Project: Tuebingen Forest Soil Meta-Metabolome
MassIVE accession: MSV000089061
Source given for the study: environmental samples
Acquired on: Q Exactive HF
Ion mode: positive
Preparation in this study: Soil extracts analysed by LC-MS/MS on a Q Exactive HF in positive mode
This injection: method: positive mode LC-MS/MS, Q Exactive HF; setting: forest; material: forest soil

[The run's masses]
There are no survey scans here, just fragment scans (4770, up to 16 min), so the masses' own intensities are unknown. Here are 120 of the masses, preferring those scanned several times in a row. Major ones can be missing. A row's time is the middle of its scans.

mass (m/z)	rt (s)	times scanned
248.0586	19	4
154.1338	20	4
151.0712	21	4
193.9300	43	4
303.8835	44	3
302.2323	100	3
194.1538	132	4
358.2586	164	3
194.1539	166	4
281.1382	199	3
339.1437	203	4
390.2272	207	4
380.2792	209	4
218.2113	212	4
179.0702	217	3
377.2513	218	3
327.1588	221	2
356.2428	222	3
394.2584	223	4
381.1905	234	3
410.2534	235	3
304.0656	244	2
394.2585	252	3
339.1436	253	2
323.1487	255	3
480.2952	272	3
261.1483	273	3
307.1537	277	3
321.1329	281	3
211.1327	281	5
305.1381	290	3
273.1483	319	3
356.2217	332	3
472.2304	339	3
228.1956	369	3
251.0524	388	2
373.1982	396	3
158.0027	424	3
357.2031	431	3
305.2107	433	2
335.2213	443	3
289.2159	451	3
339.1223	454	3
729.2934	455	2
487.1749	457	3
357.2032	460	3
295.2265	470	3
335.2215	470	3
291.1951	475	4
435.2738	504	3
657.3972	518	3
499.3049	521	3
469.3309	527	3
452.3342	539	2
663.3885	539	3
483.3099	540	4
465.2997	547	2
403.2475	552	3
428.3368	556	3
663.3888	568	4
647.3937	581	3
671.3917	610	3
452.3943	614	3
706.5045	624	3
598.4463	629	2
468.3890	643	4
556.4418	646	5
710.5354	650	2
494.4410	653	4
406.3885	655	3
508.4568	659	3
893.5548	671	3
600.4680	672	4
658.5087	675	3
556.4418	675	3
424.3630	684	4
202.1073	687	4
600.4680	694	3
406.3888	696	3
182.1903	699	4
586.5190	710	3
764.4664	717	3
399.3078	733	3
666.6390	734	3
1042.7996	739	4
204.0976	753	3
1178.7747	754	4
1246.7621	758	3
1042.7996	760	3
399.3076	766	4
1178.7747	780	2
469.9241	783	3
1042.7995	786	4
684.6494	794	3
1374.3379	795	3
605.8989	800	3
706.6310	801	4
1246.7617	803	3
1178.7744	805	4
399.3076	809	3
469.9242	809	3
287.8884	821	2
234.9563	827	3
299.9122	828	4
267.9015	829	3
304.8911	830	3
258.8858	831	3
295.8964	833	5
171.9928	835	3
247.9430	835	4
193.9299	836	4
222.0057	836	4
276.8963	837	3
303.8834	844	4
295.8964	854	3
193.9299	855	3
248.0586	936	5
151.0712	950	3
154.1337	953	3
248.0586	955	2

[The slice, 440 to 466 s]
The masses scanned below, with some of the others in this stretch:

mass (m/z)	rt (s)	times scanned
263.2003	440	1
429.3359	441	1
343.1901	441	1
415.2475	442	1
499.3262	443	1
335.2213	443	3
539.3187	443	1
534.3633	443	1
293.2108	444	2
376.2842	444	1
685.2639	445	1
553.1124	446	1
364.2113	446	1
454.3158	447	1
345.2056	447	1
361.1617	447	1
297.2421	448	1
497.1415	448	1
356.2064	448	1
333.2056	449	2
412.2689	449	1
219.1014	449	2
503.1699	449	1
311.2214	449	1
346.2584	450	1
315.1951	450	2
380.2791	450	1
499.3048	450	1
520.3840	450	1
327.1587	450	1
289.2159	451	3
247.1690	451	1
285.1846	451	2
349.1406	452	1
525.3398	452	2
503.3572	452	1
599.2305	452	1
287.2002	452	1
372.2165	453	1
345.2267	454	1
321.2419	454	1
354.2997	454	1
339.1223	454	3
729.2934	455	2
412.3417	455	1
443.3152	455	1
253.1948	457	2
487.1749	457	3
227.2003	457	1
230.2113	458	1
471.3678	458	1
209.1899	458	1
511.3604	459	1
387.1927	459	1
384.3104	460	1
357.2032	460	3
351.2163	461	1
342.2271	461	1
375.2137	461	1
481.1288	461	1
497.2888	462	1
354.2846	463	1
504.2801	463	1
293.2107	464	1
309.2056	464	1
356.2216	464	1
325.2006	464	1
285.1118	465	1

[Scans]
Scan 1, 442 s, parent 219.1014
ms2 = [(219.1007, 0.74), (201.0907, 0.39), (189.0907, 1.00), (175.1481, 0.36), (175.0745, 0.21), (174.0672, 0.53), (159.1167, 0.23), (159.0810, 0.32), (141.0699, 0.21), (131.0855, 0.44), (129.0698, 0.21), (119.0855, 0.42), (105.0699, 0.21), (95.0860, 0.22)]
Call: Ion formula C13H15O3+; adduct and structure open. Confidence 1.00.
Peak assignments:
  219.1007 = C13H15O3+ precursor
  201.0907 = C13H13O2+ (loss of H2O)
  189.0907 = C12H13O2+ (loss of CH2O)
  175.0745 = C11H11O2+ (loss of C2H4O)
  174.0672 = C11H10O2+•
  159.0810 = C11H11O+ (loss of C2H4O2)
  141.0699 = C11H9+ (loss of C2H6O3)
  129.0698 = C10H9+ (loss of C3H6O3)
  119.0855 = C9H11+ (loss of C4H4O3)
  105.0699 = C8H9+ (loss of C5H6O3)
  95.0860 = C7H11+ (loss of C6H4O3)

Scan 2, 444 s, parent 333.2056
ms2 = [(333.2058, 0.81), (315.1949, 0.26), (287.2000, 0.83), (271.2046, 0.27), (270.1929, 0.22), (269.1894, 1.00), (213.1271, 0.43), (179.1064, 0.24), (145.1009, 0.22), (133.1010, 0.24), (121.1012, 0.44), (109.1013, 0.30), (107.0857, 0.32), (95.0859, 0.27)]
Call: Ion C20H29O4+, likely [M+H]+ of C20H28O4; structure open. Confidence 0.91.
Peak assignments:
  333.2058 = C20H29O4+ precursor
  315.1949 = C20H27O3+ (loss of H2O)
  287.2000 = C19H27O2+ (loss of CH2O2)
  269.1894 = C19H25O+ (loss of CH2O2 + H2O)
  213.1271 = C15H17O+ (loss of C5H12O3)
  179.1064 = C11H15O2+ (loss of C9H14O2)
  109.1013 = C8H13+
  107.0857 = C8H11+
  95.0859 = C7H11+

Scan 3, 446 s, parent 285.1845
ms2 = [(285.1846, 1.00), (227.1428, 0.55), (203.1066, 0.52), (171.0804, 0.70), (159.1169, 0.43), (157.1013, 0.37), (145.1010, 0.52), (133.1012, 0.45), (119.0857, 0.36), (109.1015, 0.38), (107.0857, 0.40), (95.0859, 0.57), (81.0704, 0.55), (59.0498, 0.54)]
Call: Ion formula C19H25O2+; adduct and structure open. Confidence 1.00.
Peak assignments:
  285.1846 = C19H25O2+ precursor
  227.1428 = C16H19O+ (loss of C3H6O)
  203.1066 = C13H15O2+ (loss of C6H10)
  171.0804 = C12H11O+ (loss of C7H14O)
  157.1013 = C12H13+ (loss of C7H12O2)
  119.0857 = C9H11+ (loss of C10H14O2)
  109.1015 = C8H13+ (loss of C11H12O2)
  107.0857 = C8H11+ (loss of C11H14O2)
  95.0859 = C7H11+ (loss of C12H14O2)
  81.0704 = C6H9+
  59.0498 = C3H7O+

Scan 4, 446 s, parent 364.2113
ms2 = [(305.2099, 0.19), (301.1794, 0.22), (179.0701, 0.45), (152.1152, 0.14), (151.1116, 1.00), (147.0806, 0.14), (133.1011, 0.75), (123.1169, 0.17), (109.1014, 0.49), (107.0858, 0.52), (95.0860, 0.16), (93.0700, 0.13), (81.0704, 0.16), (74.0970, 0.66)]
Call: Ion formula C20H30NO5+; adduct and structure open. Confidence 1.00.
Peak assignments:
  301.1794 = C19H25O3+ (loss of CH5NO2)
  179.0701 = C10H11O3+ (loss of C10H19NO2)
  151.1116 = C10H15O+
  147.0806 = C10H11O+
  123.1169 = C9H15+
  109.1014 = C8H13+
  107.0858 = C8H11+
  95.0860 = C7H11+
  93.0700 = C7H9+
  81.0704 = C6H9+

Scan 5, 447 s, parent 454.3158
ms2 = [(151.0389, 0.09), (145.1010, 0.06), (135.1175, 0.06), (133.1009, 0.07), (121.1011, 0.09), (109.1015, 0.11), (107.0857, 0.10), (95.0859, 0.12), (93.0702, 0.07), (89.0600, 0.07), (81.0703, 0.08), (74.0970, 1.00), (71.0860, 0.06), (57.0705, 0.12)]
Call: Ion formula C25H44NO6+; adduct and structure open. Confidence 0.97.
Peak assignments:
  151.0389 = C8H7O3+
  109.1015 = C8H13+
  107.0857 = C8H11+
  95.0859 = C7H11+
  93.0702 = C7H9+
  81.0703 = C6H9+
  71.0860 = C5H11+
  57.0705 = C4H9+

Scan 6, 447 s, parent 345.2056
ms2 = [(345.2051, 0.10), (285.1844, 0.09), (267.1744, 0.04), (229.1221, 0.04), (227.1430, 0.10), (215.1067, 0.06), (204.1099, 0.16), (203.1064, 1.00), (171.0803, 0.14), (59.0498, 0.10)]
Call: Ion C21H29O4+, likely [M+H]+ of C21H28O4; structure open. Confidence 0.94.
Chance of each structure for C21H28O4 [M+H]+:
  38% Methyl 15-hydroxy-7-oxodehydroabietate, COC(=O)C1(C)CCCC2(C)c3ccc(C(C)(C)O)cc3C(=O)CC12
  27% COC(=O)C1(C)CCCC2(C)c3cc(OC)c(C(C)=O)cc3CCC12
  5% COC(=O)C1(C)CCCC2(C)c3cc(O)c(C(C)C)cc3C(=O)CC12
  30% something else
Peak assignments:
  345.2051 = C21H29O4+ precursor
  285.1844 = C19H25O2+ (loss of C2H4O2)
  267.1744 = C19H23O+ (loss of C2H6O3)
  229.1221 = C15H17O2+ (loss of C6H12O2)
  227.1430 = C16H19O+ (loss of C5H10O3)
  215.1067 = C14H15O2+ (loss of C7H14O2)
  203.1064 = C13H15O2+ (loss of C8H14O2)
  171.0803 = C12H11O+ (loss of C9H18O3)
  59.0498 = C3H7O+

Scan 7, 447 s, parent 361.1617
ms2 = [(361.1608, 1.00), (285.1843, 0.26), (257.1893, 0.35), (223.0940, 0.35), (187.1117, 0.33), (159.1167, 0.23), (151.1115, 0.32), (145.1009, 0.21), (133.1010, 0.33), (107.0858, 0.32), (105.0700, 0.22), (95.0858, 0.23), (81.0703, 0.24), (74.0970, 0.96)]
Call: Ion C18H26NaO6+, likely [M+Na]+ of C18H26O6; structure open. This ion alone may not settle the call. Confidence 0.92.
Peak assignments:
  361.1608 = C18H26NaO6+ precursor
  223.0940 = C10H16NaO4+ (loss of C8H10O2)
  187.1117 = C13H15O+ (loss of C5H11NaO5)
  151.1115 = C10H15O+
  107.0858 = C8H11+
  105.0700 = C8H9+
  95.0858 = C7H11+
  81.0703 = C6H9+

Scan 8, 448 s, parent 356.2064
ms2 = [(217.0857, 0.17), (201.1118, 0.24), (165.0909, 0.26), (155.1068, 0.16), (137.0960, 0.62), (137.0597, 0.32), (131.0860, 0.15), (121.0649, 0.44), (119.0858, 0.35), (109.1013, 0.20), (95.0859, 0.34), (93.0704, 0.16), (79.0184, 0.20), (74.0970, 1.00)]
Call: Appears at about the same time as scan 7, and the two masses fit one molecule, C18H26O6, as [M+Na]+ there and [M+NH4]+ here. The ion is then C18H30NO6+.
Peak assignments:
  201.1118 = C10H17O4+ (loss of C8H13NO2)
  165.0909 = C10H13O2+ (loss of C8H17NO4)
  155.1068 = C9H15O2+
  137.0960 = C9H13O+
  137.0597 = C8H9O2+
  121.0649 = C8H9O+
  119.0858 = C9H11+
  109.1013 = C8H13+
  95.0859 = C7H11+
  93.0704 = C7H9+
  79.0184 = C5H3O+

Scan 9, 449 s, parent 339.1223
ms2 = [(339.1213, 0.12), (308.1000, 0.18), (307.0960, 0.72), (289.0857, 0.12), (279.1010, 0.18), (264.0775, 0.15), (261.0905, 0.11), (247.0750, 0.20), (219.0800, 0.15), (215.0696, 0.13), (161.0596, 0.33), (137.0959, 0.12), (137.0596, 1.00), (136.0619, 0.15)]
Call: Ion formula C20H19O5+; adduct and structure open. Confidence 1.00.
Peak assignments:
  339.1213 = C20H19O5+ precursor
  307.0960 = C19H15O4+ (loss of CH4O)
  289.0857 = C19H13O3+
  279.1010 = C18H15O3+ (loss of C2H4O2)
  264.0775 = C17H12O3+•
  261.0905 = C18H13O2+ (loss of C2H6O3)
  247.0750 = C17H11O2+ (loss of C3H8O3)
  219.0800 = C16H11O+ (loss of C4H8O4)
  215.0696 = C13H11O3+ (loss of C7H8O2)
  161.0596 = C10H9O2+ (loss of C10H10O3)
  137.0959 = C9H13O+
  137.0596 = C8H9O2+

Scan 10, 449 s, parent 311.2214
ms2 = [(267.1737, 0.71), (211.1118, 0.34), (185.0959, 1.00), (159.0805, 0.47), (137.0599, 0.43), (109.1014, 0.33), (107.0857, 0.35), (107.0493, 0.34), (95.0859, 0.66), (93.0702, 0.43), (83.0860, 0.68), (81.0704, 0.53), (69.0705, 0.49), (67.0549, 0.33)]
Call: Ion formula probably C18H31O4+. Confidence 0.77.
Peak assignments:
  159.0805 = C11H11O+
  137.0599 = C8H9O2+ (loss of C10H22O2)
  109.1014 = C8H13+
  107.0857 = C8H11+
  107.0493 = C7H7O+
  95.0859 = C7H11+
  93.0702 = C7H9+
  83.0860 = C6H11+
  81.0704 = C6H9+
  69.0705 = C5H9+
  67.0549 = C5H7+

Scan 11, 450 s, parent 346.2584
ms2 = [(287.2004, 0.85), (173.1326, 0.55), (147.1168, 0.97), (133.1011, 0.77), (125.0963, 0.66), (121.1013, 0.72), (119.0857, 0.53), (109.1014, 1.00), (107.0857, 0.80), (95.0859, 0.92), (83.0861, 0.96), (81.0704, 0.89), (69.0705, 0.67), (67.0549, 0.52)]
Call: Ion formula C18H36NO5+; adduct and structure open. Confidence 0.98.
Peak assignments:
  125.0963 = C8H13O+
  119.0857 = C9H11+
  109.1014 = C8H13+
  107.0857 = C8H11+
  95.0859 = C7H11+
  83.0861 = C6H11+
  81.0704 = C6H9+
  69.0705 = C5H9+
  67.0549 = C5H7+

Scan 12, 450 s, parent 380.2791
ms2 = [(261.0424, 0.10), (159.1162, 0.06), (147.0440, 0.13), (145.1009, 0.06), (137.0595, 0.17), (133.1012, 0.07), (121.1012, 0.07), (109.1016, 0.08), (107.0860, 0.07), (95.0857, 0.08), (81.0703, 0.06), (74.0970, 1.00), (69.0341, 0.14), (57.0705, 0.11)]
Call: Ion formula C22H38NO4+; adduct and structure open. Confidence 1.00.
Peak assignments:
  147.0440 = C9H7O2+
  137.0595 = C8H9O2+
  109.1016 = C8H13+
  107.0860 = C8H11+
  95.0857 = C7H11+
  81.0703 = C6H9+
  74.0970 = C4H12N+
  69.0341 = C4H5O+
  57.0705 = C4H9+

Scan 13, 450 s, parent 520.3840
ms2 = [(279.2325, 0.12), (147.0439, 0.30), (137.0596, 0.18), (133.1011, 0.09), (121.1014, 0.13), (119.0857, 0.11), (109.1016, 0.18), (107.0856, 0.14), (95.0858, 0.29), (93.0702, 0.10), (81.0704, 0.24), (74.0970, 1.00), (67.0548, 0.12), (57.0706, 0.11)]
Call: Ion formula C27H54NO8+; adduct and structure open. This scan alone may not settle the call. Confidence 0.98.
Peak assignments:
  279.2325 = C18H31O2+
  147.0439 = C9H7O2+
  137.0596 = C8H9O2+
  119.0857 = C9H11+
  109.1016 = C8H13+
  107.0856 = C8H11+
  95.0858 = C7H11+
  93.0702 = C7H9+
  81.0704 = C6H9+
  67.0548 = C5H7+
  57.0706 = C4H9+

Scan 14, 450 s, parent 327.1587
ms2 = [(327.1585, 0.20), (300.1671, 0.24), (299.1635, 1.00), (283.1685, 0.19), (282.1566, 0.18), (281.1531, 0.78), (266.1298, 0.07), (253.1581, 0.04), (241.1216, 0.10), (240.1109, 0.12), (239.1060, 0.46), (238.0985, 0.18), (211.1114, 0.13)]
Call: Ion formula C20H23O4+; adduct and structure open. Confidence 1.00.
Chance of each structure for C20H22O4 [M+H]+:
  24% triptonolide, CC(C)c1ccc2c(c1O)C(=O)CC1C3=C(CCC21C)C(=O)OC3
  11% CC(C)C1=CC2=CC3OC(=O)C4(C)CCC=C(C2=C(O)C1=O)C34C
  9% CC(C)c1cc2c(cc1O)C1(C)CCCC3(C)C(=O)OC(=C31)C2=O
  5% Triptoquinonide, CC(C)C1=CC(=O)C2=C(CCC3C4=C(CCC23C)C(=O)OC4)C1=O
  51% something else
Peak assignments:
  327.1585 = C20H23O4+ precursor
  299.1635 = C19H23O3+ (loss of CO)
  283.1685 = C19H23O2+ (loss of CO2)
  281.1531 = C19H21O2+ (loss of CH2O2)
  253.1581 = C18H21O+ (loss of C2H2O3)
  241.1216 = C16H17O2+ (loss of C4H6O2)
  239.1060 = C16H15O2+ (loss of C4H8O2)
  238.0985 = C16H14O2+•
  211.1114 = C15H15O+ (loss of C5H8O3)

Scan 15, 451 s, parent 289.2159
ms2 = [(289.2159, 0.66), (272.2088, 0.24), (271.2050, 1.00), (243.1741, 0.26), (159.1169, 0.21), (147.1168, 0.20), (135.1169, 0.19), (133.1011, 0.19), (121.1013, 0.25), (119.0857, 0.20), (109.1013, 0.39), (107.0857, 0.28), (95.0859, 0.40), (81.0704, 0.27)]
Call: Ion formula C19H29O2+; adduct and structure open. Confidence 1.00.
Peak assignments:
  289.2159 = C19H29O2+ precursor
  271.2050 = C19H27O+ (loss of H2O)
  243.1741 = C17H23O+ (loss of C2H6O)
  119.0857 = C9H11+ (loss of C10H18O2)
  109.1013 = C8H13+ (loss of C11H16O2)
  107.0857 = C8H11+ (loss of C11H18O2)
  95.0859 = C7H11+ (loss of C12H18O2)
  81.0704 = C6H9+

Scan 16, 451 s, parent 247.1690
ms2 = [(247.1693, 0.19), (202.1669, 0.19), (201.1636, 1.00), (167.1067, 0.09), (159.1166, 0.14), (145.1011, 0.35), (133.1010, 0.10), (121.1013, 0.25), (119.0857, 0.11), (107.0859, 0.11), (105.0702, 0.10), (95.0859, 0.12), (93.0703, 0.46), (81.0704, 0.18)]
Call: Ion C16H23O2+, likely [M+H]+ of C16H22O2; structure open. Confidence 0.86.
Peak assignments:
  247.1693 = C16H23O2+ precursor
  201.1636 = C15H21+ (loss of CH2O2)
  167.1067 = C10H15O2+ (loss of C6H8)
  119.0857 = C9H11+ (loss of C7H12O2)
  107.0859 = C8H11+ (loss of C8H12O2)
  105.0702 = C8H9+ (loss of C8H14O2)
  95.0859 = C7H11+ (loss of C9H12O2)
  93.0703 = C7H9+ (loss of C9H14O2)
  81.0704 = C6H9+ (loss of C10H14O2)

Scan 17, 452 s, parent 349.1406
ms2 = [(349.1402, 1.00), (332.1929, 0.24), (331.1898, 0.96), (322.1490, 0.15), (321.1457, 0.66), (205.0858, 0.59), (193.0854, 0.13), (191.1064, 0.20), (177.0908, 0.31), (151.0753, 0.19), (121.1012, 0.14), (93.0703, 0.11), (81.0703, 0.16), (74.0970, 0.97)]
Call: Ion formula C20H22NaO4+; adduct and structure open. This ion alone may not settle the call. Confidence 0.97.
Peak assignments:
  349.1402 = C20H22NaO4+ precursor
  321.1457 = C19H22NaO3+ (loss of CO)
  205.0858 = C12H13O3+ (loss of C8H9NaO)
  193.0854 = C11H13O3+ (loss of C9H9NaO)
  191.1064 = C12H15O2+ (loss of C8H7NaO2)
  177.0908 = C11H13O2+ (loss of C9H9NaO2)
  151.0753 = C9H11O2+ (loss of C11H11NaO2)
  93.0703 = C7H9+
  81.0703 = C6H9+

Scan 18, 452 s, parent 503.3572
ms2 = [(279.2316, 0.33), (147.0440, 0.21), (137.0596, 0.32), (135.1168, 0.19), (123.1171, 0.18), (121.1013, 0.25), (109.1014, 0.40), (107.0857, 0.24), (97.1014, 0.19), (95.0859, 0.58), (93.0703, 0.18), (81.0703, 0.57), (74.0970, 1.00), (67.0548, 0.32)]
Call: Ion formula probably C27H51O8+. This ion alone may not settle the call. Confidence 0.74.
Peak assignments:
  279.2316 = C18H31O2+
  147.0440 = C9H7O2+
  137.0596 = C8H9O2+
  123.1171 = C9H15+
  109.1014 = C8H13+
  107.0857 = C8H11+
  97.1014 = C7H13+
  95.0859 = C7H11+
  93.0703 = C7H9+
  81.0703 = C6H9+
  67.0548 = C5H7+

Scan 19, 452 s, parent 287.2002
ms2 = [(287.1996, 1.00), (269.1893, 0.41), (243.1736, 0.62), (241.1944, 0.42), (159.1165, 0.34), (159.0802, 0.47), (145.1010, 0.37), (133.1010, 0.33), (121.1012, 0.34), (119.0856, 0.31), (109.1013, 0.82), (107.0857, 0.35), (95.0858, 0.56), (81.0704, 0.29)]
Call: Ion formula C19H27O2+; adduct and structure open. Confidence 1.00.
Peak assignments:
  287.1996 = C19H27O2+ precursor
  269.1893 = C19H25O+ (loss of H2O)
  243.1736 = C17H23O+ (loss of C2H4O)
  241.1944 = C18H25+ (loss of CH2O2)
  159.0802 = C11H11O+ (loss of C8H16O)
  119.0856 = C9H11+ (loss of C10H16O2)
  109.1013 = C8H13+ (loss of C11H14O2)
  107.0857 = C8H11+ (loss of C11H16O2)
  95.0858 = C7H11+ (loss of C12H16O2)
  81.0704 = C6H9+

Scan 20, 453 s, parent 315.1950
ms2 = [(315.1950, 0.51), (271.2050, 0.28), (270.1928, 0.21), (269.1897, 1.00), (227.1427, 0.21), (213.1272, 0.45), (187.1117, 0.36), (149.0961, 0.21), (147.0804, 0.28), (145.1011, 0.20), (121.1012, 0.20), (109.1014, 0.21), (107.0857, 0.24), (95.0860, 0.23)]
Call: Ion formula C20H27O3+; adduct and structure open. Confidence 0.99.
Peak assignments:
  315.1950 = C20H27O3+ precursor
  271.2050 = C19H27O+ (loss of CO2)
  269.1897 = C19H25O+ (loss of CH2O2)
  227.1427 = C16H19O+ (loss of C4H8O2)
  213.1272 = C15H17O+ (loss of C5H10O2)
  187.1117 = C13H15O+ (loss of C7H12O2)
  147.0804 = C10H11O+ (loss of C10H16O2)
  109.1014 = C8H13+
  107.0857 = C8H11+
  95.0860 = C7H11+

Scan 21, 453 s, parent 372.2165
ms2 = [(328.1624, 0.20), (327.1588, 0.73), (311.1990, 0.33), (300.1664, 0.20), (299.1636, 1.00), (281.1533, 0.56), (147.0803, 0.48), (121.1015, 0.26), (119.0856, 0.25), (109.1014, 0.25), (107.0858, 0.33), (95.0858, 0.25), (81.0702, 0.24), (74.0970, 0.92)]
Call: Ion formula probably C22H30NO4+. Confidence 0.78.
Peak assignments:
  327.1588 = C20H23O4+ (loss of C2H7N)
  299.1636 = C19H23O3+ (loss of C3H7NO)
  281.1533 = C19H21O2+ (loss of C3H9NO2)
  147.0803 = C10H11O+
  119.0856 = C9H11+
  109.1014 = C8H13+
  107.0858 = C8H11+
  95.0858 = C7H11+
  81.0702 = C6H9+
  74.0970 = C4H12N+

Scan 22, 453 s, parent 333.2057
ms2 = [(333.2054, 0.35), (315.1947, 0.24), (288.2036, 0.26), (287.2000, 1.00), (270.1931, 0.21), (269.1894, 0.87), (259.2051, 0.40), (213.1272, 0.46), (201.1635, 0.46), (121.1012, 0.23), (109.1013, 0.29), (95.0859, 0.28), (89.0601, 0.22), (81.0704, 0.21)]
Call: Ion C20H29O4+, likely [M+H]+ of C20H28O4; structure open. Confidence 0.93.
Peak assignments:
  333.2054 = C20H29O4+ precursor
  315.1947 = C20H27O3+ (loss of H2O)
  287.2000 = C19H27O2+ (loss of CH2O2)
  269.1894 = C19H25O+ (loss of CH2O2 + H2O)
  259.2051 = C18H27O+ (loss of C2H2O3)
  213.1272 = C15H17O+ (loss of C5H12O3)
  201.1635 = C15H21+ (loss of C5H8O4)
  109.1013 = C8H13+
  95.0859 = C7H11+
  81.0704 = C6H9+

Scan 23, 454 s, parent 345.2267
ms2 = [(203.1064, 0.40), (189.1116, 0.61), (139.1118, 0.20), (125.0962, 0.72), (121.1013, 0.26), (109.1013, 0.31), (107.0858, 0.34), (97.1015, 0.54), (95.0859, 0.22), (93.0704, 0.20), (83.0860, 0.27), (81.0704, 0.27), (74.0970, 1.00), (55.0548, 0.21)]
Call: Ion C18H33O6+, likely [M+H]+ of C18H32O6; structure open. Confidence 0.91.
Peak assignments:
  189.1116 = C9H17O4+ (loss of C9H16O2)
  139.1118 = C9H15O+
  125.0962 = C8H13O+
  109.1013 = C8H13+
  107.0858 = C8H11+
  97.1015 = C7H13+
  95.0859 = C7H11+
  93.0704 = C7H9+
  83.0860 = C6H11+
  81.0704 = C6H9+
  55.0548 = C4H7+

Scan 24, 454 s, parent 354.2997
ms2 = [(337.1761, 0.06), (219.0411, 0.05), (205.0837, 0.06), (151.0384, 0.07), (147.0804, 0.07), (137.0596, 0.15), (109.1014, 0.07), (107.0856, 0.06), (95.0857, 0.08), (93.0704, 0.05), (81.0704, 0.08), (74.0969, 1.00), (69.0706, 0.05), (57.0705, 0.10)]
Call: Ion formula C21H40NO3+; adduct and structure open. Confidence 1.00.
Peak assignments:
  147.0804 = C10H11O+
  137.0596 = C8H9O2+
  109.1014 = C8H13+
  107.0856 = C8H11+
  95.0857 = C7H11+
  93.0704 = C7H9+
  81.0704 = C6H9+
  69.0706 = C5H9+
  57.0705 = C4H9+

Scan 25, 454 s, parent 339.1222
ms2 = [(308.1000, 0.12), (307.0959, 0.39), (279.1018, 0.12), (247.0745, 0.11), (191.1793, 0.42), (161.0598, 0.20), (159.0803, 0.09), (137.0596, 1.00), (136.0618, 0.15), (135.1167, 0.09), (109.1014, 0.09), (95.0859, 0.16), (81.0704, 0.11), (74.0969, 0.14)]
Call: Ion formula C20H19O5+; adduct and structure open. Confidence 0.94.
Peak assignments:
  307.0959 = C19H15O4+ (loss of CH4O)
  279.1018 = C18H15O3+ (loss of C2H4O2)
  247.0745 = C17H11O2+ (loss of C3H8O3)
  161.0598 = C10H9O2+ (loss of C10H10O3)
  159.0803 = C11H11O+ (loss of C9H8O4)
  137.0596 = C8H9O2+
  109.1014 = C8H13+
  95.0859 = C7H11+
  81.0704 = C6H9+

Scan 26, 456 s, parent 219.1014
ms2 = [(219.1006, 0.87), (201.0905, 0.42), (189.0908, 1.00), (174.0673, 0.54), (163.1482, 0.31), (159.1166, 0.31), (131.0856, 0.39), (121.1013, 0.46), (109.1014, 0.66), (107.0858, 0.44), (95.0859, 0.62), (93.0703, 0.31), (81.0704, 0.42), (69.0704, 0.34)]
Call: Ion formula C13H15O3+; adduct and structure open. Confidence 1.00.
Peak assignments:
  219.1006 = C13H15O3+ precursor
  201.0905 = C13H13O2+ (loss of H2O)
  189.0908 = C12H13O2+ (loss of CH2O)
  174.0673 = C11H10O2+•
  107.0858 = C8H11+ (loss of C5H4O3)
  95.0859 = C7H11+ (loss of C6H4O3)
  93.0703 = C7H9+ (loss of C6H6O3)
  81.0704 = C6H9+ (loss of C7H6O3)
  69.0704 = C5H9+ (loss of C8H6O3)

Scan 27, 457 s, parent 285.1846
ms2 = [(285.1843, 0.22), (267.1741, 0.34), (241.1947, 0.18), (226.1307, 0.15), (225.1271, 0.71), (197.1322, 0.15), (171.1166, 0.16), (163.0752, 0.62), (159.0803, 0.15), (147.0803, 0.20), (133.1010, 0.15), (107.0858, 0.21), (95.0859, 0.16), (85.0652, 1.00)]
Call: Ion formula C19H25O2+; adduct and structure open. Confidence 0.99.
Peak assignments:
  285.1843 = C19H25O2+ precursor
  267.1741 = C19H23O+ (loss of H2O)
  241.1947 = C18H25+ (loss of CO2)
  225.1271 = C16H17O+ (loss of C3H8O)
  197.1322 = C15H17+ (loss of C4H8O2)
  163.0752 = C10H11O2+ (loss of C9H14)
  159.0803 = C11H11O+ (loss of C8H14O)
  147.0803 = C10H11O+ (loss of C9H14O)
  107.0858 = C8H11+ (loss of C11H14O2)
  95.0859 = C7H11+ (loss of C12H14O2)
  85.0652 = C5H9O+

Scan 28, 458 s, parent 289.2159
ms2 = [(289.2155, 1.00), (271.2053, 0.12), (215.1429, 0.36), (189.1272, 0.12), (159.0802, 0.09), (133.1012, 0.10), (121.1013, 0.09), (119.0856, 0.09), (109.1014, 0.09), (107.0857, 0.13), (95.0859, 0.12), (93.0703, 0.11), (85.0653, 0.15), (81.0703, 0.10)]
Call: Ion formula C19H29O2+; adduct and structure open. Confidence 1.00.
Peak assignments:
  289.2155 = C19H29O2+ precursor
  271.2053 = C19H27O+ (loss of H2O)
  215.1429 = C15H19O+ (loss of C4H10O)
  189.1272 = C13H17O+ (loss of C6H12O)
  159.0802 = C11H11O+ (loss of C8H18O)
  119.0856 = C9H11+ (loss of C10H18O2)
  109.1014 = C8H13+ (loss of C11H16O2)
  107.0857 = C8H11+ (loss of C11H18O2)
  95.0859 = C7H11+ (loss of C12H18O2)
  93.0703 = C7H9+ (loss of C12H20O2)
  85.0653 = C5H9O+
  81.0703 = C6H9+

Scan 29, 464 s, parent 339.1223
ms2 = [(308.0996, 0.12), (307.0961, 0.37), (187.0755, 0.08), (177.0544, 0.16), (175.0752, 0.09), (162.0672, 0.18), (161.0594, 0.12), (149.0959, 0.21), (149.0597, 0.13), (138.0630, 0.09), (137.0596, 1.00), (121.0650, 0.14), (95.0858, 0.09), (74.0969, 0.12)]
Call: Ion formula C20H19O5+; adduct and structure open. Confidence 1.00.
Peak assignments:
  307.0961 = C19H15O4+ (loss of CH4O)
  187.0755 = C12H11O2+ (loss of C8H8O3)
  177.0544 = C10H9O3+ (loss of C10H10O2)
  175.0752 = C11H11O2+ (loss of C9H8O3)
  162.0672 = C10H10O2+•
  161.0594 = C10H9O2+ (loss of C10H10O3)
  149.0597 = C9H9O2+ (loss of C11H10O3)
  137.0596 = C8H9O2+
  121.0650 = C8H9O+
  95.0858 = C7H11+

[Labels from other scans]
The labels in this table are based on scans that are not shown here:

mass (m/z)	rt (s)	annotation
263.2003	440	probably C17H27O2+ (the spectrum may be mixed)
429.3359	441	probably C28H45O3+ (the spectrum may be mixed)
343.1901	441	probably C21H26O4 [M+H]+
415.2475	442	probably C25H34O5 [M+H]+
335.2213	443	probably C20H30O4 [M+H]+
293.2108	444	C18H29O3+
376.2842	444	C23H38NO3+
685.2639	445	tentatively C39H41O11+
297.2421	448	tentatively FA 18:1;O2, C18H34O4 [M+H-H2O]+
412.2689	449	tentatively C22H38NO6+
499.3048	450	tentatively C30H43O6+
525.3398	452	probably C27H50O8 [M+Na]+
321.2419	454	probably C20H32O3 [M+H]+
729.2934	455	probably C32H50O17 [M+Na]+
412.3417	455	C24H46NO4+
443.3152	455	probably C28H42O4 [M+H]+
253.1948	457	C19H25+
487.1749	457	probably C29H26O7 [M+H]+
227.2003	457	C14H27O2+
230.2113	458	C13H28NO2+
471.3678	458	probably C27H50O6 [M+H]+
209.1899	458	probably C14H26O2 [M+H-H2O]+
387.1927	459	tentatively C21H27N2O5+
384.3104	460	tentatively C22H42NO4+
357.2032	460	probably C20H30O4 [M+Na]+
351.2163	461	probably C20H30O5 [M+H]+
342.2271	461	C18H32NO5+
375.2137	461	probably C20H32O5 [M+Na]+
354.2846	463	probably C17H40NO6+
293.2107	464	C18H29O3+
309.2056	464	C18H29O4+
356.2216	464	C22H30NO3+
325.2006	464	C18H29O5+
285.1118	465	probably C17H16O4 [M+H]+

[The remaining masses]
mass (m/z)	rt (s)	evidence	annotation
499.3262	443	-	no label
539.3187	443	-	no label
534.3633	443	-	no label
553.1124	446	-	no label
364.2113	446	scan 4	C20H30NO5+
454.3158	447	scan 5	C25H44NO6+
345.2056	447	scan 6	probably C21H28O4 [M+H]+
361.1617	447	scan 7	probably C18H26O6 [M+Na]+
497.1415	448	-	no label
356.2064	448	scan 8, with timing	probably [M+NH4]+ of the molecule that gives 361.1617 (C18H26O6)
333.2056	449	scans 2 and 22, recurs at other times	probably C20H28O4 [M+H]+ (perhaps background, or a peak's tail)
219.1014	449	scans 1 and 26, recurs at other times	C13H15O3+ (perhaps background, or a peak's tail)
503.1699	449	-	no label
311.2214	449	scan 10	tentatively C18H31O4+
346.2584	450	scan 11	C18H36NO5+
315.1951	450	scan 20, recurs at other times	C20H27O3+ (perhaps background, or a peak's tail)
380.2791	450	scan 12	C22H38NO4+
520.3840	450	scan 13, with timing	probably [M+NH4]+ of the molecule that gives 525.3398 (C27H50O8)
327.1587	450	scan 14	C20H23O4+
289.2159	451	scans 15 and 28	C19H29O2+
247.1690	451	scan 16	probably C16H22O2 [M+H]+
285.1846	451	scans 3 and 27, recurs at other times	C19H25O2+ (perhaps background, or a peak's tail)
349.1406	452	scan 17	probably C20H22NaO4+
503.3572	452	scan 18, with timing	probably [M+H]+ of the molecule that gives 525.3398 (C27H50O8)
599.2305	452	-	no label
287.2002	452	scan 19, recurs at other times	C19H27O2+ (perhaps background, or a peak's tail)
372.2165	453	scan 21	tentatively C22H30NO4+
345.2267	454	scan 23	probably C18H32O6 [M+H]+
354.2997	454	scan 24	C21H40NO3+
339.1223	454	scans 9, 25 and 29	C20H19O5+
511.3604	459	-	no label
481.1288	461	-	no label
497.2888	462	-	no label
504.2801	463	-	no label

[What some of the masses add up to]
- At 447 s, 2 masses probably come from one molecule, C18H26O6: 361.1617 [M+Na]+ and 356.2064 [M+NH4]+.
- At 452 s, 3 masses probably come from one molecule, C27H50O8: 525.3398 [M+Na]+, 503.3572 [M+H]+ and 520.3840 [M+NH4]+.